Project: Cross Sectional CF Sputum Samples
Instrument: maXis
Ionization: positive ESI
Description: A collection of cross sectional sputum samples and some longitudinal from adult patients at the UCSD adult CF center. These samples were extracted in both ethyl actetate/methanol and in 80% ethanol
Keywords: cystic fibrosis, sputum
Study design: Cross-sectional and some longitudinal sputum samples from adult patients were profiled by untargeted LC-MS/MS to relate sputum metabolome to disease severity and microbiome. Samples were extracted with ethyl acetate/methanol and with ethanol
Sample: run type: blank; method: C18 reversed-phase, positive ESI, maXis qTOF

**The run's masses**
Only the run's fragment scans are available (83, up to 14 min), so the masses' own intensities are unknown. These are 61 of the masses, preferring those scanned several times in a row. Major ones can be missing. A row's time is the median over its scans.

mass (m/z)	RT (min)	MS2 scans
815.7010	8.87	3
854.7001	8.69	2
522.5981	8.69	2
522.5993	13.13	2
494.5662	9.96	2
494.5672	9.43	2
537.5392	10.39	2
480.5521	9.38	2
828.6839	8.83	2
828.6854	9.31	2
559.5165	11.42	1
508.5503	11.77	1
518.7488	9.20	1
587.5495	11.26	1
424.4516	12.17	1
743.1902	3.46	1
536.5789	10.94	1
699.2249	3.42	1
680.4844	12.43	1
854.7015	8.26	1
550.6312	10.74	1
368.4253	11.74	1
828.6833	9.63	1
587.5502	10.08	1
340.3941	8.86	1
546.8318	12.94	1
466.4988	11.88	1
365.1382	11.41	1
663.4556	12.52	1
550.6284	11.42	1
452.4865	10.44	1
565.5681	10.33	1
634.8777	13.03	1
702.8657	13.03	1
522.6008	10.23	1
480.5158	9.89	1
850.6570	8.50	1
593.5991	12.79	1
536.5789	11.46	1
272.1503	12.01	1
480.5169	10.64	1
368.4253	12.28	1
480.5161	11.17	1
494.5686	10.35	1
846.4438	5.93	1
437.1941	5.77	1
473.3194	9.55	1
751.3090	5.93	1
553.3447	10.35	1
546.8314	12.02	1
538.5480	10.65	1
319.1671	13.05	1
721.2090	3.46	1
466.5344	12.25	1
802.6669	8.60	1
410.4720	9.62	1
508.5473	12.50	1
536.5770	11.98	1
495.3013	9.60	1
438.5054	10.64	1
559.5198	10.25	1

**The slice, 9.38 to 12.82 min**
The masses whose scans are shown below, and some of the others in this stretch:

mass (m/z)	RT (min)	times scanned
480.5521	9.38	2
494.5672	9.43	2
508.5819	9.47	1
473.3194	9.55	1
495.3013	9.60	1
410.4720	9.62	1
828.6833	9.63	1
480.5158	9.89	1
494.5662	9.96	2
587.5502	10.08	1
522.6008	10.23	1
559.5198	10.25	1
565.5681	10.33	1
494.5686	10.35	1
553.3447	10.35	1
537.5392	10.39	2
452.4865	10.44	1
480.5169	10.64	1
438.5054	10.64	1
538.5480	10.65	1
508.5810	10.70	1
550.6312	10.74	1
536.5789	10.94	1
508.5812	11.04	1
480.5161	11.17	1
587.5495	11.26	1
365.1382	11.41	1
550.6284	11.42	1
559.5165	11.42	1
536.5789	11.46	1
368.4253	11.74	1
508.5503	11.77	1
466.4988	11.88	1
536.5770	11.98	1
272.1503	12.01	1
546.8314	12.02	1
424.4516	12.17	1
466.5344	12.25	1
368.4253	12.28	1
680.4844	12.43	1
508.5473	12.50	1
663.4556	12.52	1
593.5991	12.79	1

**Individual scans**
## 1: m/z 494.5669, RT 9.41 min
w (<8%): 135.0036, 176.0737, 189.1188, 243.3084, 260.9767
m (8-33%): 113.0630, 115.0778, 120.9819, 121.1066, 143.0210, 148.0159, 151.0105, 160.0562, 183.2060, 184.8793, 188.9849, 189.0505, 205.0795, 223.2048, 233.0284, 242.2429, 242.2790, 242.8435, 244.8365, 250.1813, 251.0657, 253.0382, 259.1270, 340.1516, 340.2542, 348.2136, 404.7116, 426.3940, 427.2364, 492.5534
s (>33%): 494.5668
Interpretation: Tentative composition C34H72N+.

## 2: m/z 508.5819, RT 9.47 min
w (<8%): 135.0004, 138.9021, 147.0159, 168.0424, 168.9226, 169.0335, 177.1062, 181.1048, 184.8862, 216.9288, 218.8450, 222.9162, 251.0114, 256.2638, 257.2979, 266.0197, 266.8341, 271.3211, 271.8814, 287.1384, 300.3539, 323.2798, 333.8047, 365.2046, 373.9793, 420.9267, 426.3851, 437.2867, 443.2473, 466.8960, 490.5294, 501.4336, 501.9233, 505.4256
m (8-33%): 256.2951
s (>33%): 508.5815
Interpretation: Tentative composition C35H74N+. This scan alone may not settle the call.

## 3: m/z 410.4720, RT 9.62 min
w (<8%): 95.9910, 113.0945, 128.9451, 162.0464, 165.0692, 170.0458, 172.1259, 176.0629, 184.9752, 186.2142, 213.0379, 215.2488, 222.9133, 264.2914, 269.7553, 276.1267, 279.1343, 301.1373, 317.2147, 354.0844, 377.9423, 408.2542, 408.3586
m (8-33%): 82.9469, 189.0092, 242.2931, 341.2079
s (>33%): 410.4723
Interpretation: Tentative composition C28H60N+. This scan alone may not settle the call.

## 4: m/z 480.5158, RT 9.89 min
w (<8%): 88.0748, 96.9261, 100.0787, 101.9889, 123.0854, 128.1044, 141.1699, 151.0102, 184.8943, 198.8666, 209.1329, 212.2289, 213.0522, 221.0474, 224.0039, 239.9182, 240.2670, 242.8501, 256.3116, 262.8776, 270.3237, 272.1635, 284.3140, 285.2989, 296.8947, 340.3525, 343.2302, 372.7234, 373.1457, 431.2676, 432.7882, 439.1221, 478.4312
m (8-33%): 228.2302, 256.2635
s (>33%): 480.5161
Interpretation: Tentative composition C32H66NO+. This scan alone may not settle the call.

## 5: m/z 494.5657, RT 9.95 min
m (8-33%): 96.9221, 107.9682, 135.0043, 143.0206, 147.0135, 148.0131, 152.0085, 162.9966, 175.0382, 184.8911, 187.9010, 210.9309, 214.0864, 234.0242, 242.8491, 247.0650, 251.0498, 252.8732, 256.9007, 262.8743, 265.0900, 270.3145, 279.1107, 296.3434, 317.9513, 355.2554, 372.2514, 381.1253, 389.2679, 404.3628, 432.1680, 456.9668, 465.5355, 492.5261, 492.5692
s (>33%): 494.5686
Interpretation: Tentative composition C34H72N+.

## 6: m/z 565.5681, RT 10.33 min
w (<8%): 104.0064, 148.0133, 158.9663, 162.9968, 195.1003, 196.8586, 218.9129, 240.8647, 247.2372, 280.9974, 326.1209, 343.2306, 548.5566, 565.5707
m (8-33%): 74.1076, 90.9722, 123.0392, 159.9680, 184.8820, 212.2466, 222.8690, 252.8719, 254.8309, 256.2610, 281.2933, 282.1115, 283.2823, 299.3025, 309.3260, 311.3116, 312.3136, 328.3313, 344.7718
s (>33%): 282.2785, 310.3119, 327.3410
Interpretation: Tentative composition C36H73N2O2+.
Chance of each structure for C36H72N2O2 [M+H]+:
- N-[2-(hexadecanoylamino)ethyl]octadecanamide, CCCCCCCCCCCCCCCCCC(=O)NCCNC(=O)CCCCCCCCCCCCCCC, p=0.20
- N-[4-(hexadecanoylamino)butyl]hexadecanamide, CCCCCCCCCCCCCCCC(=O)NCCCCNC(=O)CCCCCCCCCCCCCCC, p=0.14
- none of these, p=0.66
Annotated peaks:
- 247.2372 = C13H31N2O2+
- 281.2933 = C18H37N2+
- 282.2785 = C18H36NO+
- 309.3260 = C20H41N2+
- 310.3119 = C20H40NO+
- 565.5707 = C36H73N2O2+ (precursor)

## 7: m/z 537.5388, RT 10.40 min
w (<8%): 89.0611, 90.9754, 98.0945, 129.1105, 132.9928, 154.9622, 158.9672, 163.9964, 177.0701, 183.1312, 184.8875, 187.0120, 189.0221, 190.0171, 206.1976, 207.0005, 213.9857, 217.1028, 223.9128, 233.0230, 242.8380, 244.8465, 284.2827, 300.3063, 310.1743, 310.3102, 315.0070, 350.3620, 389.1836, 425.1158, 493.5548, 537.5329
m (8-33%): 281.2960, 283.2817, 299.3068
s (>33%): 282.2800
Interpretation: [M+H]+ of C34H68N2O2; a weak lead is N-[2-(hexadecanoylamino)ethyl]hexadecanamide, CCCCCCCCCCCCCCCC(=O)NCCNC(=O)CCCCCCCCCCCCCCC or something close to it. Class: Fatty Acyls.
Annotated peaks:
- 281.2960 = C18H37N2+
- 282.2800 = C18H36NO+
- 299.3068 = C18H39N2O+
- 310.3102 = C20H40NO+
- 537.5329 = C34H69N2O2+ (precursor)

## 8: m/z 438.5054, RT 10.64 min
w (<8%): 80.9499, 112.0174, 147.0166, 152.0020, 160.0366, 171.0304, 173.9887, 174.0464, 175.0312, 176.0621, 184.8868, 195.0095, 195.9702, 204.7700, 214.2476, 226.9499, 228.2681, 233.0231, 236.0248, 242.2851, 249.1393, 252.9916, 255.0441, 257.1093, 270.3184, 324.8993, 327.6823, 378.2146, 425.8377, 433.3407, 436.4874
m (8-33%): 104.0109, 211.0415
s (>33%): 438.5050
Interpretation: Tentative composition C30H64N+. This scan alone may not settle the call.

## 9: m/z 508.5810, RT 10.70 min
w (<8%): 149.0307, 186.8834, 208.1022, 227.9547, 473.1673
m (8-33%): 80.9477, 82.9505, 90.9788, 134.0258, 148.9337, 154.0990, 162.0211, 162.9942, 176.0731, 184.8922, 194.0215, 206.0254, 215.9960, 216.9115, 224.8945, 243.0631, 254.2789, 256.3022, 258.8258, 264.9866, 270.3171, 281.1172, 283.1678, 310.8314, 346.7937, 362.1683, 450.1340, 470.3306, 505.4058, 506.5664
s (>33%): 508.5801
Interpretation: Tentative composition C35H74N+. Some main peaks are unassigned, so the spectrum may be mixed.

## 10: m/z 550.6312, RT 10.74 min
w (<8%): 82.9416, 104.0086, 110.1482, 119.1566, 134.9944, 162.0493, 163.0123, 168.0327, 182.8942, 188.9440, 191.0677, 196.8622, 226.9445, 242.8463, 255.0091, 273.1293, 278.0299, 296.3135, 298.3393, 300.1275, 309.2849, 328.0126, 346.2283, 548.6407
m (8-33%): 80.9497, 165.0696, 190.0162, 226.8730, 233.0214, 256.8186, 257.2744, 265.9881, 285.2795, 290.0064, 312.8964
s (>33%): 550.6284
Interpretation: Tentative composition C38H80N+. This scan alone may not settle the call.

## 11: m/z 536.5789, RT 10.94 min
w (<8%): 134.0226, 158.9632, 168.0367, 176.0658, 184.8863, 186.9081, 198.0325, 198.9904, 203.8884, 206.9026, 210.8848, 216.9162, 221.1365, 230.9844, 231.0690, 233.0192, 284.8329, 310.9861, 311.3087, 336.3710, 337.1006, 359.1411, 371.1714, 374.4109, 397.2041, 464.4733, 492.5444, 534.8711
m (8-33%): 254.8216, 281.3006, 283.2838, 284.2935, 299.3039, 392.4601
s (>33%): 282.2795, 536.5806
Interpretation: Tentative composition C36H74NO+. This scan alone may not settle the call.

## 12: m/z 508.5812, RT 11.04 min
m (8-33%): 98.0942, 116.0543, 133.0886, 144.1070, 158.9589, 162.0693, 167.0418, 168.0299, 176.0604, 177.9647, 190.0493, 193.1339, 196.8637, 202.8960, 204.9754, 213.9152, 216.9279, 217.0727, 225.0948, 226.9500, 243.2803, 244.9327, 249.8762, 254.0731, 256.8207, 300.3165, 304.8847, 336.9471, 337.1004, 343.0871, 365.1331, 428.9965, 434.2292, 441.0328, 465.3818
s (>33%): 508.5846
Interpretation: Tentative composition C35H74N+. This scan alone may not settle the call. Some main peaks are unassigned, so the spectrum may be mixed.

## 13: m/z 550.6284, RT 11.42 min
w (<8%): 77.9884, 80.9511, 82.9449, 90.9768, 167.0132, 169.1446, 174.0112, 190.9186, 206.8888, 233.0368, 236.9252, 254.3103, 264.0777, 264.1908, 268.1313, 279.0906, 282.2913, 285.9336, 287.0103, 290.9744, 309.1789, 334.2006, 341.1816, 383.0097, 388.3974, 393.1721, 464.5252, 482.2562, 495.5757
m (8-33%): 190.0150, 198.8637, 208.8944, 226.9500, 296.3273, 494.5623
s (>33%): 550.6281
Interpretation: Tentative composition C38H80N+.

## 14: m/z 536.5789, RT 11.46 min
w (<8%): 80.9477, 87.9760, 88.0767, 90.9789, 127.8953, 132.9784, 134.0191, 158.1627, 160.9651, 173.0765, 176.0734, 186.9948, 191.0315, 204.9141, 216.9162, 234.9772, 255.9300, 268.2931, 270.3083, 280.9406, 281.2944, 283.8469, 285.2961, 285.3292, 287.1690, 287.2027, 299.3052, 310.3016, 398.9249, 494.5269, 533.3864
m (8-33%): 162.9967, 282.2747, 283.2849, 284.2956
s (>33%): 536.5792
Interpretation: Tentative composition C36H74NO+. This scan alone may not settle the call.

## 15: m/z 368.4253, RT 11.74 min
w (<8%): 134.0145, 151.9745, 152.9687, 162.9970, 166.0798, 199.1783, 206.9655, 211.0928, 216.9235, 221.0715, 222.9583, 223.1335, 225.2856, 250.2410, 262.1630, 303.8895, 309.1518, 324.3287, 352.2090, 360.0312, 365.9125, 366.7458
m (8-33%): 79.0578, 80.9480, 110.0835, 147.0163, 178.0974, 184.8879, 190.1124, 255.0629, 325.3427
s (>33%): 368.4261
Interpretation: Tentative composition C25H54N+.

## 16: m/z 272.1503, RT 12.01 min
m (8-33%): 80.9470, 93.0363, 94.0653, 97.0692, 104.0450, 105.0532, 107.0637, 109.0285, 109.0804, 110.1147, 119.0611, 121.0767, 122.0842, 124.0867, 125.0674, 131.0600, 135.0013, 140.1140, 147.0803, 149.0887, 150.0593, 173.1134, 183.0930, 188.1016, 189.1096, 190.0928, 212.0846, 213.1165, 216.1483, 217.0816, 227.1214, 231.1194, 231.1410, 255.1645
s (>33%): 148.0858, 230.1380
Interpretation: Fragments with one fitting formula: 131.0600 C8H7N2+, 94.0653 C6H8N+. No formula scored well. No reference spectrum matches.

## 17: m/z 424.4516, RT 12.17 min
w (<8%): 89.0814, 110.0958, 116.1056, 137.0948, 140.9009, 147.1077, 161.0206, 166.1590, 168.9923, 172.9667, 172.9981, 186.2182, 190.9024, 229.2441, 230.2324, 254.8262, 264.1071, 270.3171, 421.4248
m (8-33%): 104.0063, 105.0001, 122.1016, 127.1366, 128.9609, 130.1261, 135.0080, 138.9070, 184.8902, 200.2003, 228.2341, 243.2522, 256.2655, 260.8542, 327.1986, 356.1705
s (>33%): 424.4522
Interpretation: Tentative composition C28H58NO+.

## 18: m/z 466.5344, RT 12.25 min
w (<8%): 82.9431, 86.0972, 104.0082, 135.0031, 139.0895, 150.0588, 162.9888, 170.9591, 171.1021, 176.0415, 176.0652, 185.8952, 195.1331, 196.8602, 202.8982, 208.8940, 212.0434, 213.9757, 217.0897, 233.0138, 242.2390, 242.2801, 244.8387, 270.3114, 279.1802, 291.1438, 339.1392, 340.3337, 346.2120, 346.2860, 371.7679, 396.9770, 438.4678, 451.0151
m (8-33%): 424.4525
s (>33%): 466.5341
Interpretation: Tentative composition C32H68N+.

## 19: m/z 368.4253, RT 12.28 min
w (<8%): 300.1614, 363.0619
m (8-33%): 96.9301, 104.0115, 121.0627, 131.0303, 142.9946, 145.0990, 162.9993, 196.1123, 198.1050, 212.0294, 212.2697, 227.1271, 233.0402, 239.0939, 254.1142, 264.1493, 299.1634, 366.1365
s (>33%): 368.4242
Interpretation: Tentative composition C25H54N+. This scan alone may not settle the call. Some main peaks are unassigned, so the spectrum may be mixed.

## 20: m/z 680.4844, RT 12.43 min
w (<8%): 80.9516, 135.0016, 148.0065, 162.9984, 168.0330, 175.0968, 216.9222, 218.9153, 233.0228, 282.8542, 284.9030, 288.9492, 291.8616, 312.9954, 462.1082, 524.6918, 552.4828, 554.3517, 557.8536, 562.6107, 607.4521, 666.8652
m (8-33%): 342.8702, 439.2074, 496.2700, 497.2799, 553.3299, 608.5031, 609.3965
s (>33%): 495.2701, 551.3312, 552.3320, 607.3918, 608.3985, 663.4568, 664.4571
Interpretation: [M+NH4]+ of C42H63O4P; best candidate, uncertain: Tris(2,4-di-tert-butylphenyl)phosphate, CC(C)(C)c1ccc(OP(=O)(Oc2ccc(C(C)(C)C)cc2C(C)(C)C)Oc2ccc(C(C)(C)C)cc2C(C)(C)C)c(C(C)(C)C)c1. This scan alone may not settle the call.
Chance of each structure for C42H63O4P [M+NH4]+:
- Tris(2,4-di-tert-butylphenyl)phosphate, CC(C)(C)c1ccc(OP(=O)(Oc2ccc(C(C)(C)C)cc2C(C)(C)C)Oc2ccc(C(C)(C)C)cc2C(C)(C)C)c(C(C)(C)C)c1, p=0.60
- none of these, p=0.40
Annotated peaks:
- 496.2700 = C30H41O4P+•
- 497.2799 = C30H42O4P+
- 551.3312 = C34H48O4P+
- 553.3299 = C33H48NO4P+•
- 607.3918 = C38H56O4P+
- 608.3985 = C38H57O4P+•
- 663.4568 = C42H64O4P+
- 664.4571 = C42H65O4P+•

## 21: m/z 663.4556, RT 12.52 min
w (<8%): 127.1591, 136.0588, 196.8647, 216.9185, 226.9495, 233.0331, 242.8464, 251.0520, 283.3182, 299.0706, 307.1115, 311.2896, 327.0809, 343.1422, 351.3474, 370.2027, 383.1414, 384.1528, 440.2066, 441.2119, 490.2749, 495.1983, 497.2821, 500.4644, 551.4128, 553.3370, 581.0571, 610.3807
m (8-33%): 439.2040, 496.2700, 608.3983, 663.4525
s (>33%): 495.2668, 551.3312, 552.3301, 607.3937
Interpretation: Likely Tris(2,4-di-tert-butylphenyl)phosphate, CC(C)(C)c1ccc(OP(=O)(Oc2ccc(C(C)(C)C)cc2C(C)(C)C)Oc2ccc(C(C)(C)C)cc2C(C)(C)C)c(C(C)(C)C)c1 (C42H63O4P, [M+H]+).
Chance of each structure for C42H63O4P [M+H]+:
- Tris(2,4-di-tert-butylphenyl)phosphate, CC(C)(C)c1ccc(OP(=O)(Oc2ccc(C(C)(C)C)cc2C(C)(C)C)Oc2ccc(C(C)(C)C)cc2C(C)(C)C)c(C(C)(C)C)c1, p=0.81
- none of these, p=0.19
Annotated peaks:
- 439.2040 = C26H32O4P+
- 495.2668 = C30H40O4P+
- 497.2821 = C30H42O4P+
- 551.3312 = C34H48O4P+
- 607.3937 = C38H56O4P+
- 663.4525 = C42H64O4P+ (precursor)

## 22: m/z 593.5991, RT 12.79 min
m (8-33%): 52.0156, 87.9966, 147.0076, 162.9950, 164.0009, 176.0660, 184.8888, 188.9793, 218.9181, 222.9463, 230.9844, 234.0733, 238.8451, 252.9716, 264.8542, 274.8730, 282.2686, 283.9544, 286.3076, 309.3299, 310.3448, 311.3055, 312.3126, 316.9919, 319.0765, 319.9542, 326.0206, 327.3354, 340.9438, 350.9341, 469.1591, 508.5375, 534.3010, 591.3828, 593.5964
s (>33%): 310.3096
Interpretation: Tentative composition C38H77N2O2+. Some main peaks are unassigned, so the spectrum may be mixed.

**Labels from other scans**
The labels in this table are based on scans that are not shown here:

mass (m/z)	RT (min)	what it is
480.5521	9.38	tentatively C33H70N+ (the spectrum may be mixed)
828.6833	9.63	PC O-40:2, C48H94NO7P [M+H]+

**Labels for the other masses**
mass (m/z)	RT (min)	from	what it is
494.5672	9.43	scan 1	tentatively C34H72N+
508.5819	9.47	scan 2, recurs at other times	tentatively C35H74N+ (perhaps background, or a peak's tail)
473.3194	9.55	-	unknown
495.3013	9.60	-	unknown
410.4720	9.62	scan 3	tentatively C28H60N+
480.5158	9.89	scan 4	tentatively C32H66NO+
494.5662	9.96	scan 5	tentatively C34H72N+
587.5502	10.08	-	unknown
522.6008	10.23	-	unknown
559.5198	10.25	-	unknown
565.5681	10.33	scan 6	tentatively C36H73N2O2+
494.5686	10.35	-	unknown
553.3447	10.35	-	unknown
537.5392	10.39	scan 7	tentatively N-[2-(hexadecanoylamino)ethyl]hexadecanamide or an isomer, C34H68N2O2 [M+H]+, usually a lab contaminant
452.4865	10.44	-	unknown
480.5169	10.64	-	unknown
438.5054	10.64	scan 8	tentatively C30H64N+
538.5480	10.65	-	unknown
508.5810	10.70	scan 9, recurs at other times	tentatively C35H74N+ (the spectrum may be mixed) (perhaps background, or a peak's tail)
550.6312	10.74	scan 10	tentatively C38H80N+
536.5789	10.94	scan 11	tentatively C36H74NO+
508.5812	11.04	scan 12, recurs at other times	tentatively C35H74N+ (the spectrum may be mixed) (perhaps background, or a peak's tail)
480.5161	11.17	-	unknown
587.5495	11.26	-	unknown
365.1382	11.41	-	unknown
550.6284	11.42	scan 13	tentatively C38H80N+
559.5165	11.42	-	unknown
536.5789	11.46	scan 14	tentatively C36H74NO+
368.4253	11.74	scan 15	tentatively C25H54N+
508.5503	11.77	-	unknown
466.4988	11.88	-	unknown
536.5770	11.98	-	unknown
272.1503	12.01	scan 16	unknown
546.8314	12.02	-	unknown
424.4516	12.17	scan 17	tentatively C28H58NO+
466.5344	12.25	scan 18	tentatively C32H68N+
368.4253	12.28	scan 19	tentatively C25H54N+ (the spectrum may be mixed)
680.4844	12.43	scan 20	tentatively Tris(2,4-di-tert-butylphenyl)phosphate, C42H63O4P [M+NH4]+, usually a lab contaminant
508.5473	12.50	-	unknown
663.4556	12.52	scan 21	likely Tris(2,4-di-tert-butylphenyl)phosphate, C42H63O4P [M+H]+, usually a lab contaminant
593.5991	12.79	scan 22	tentatively C38H77N2O2+ (the spectrum may be mixed)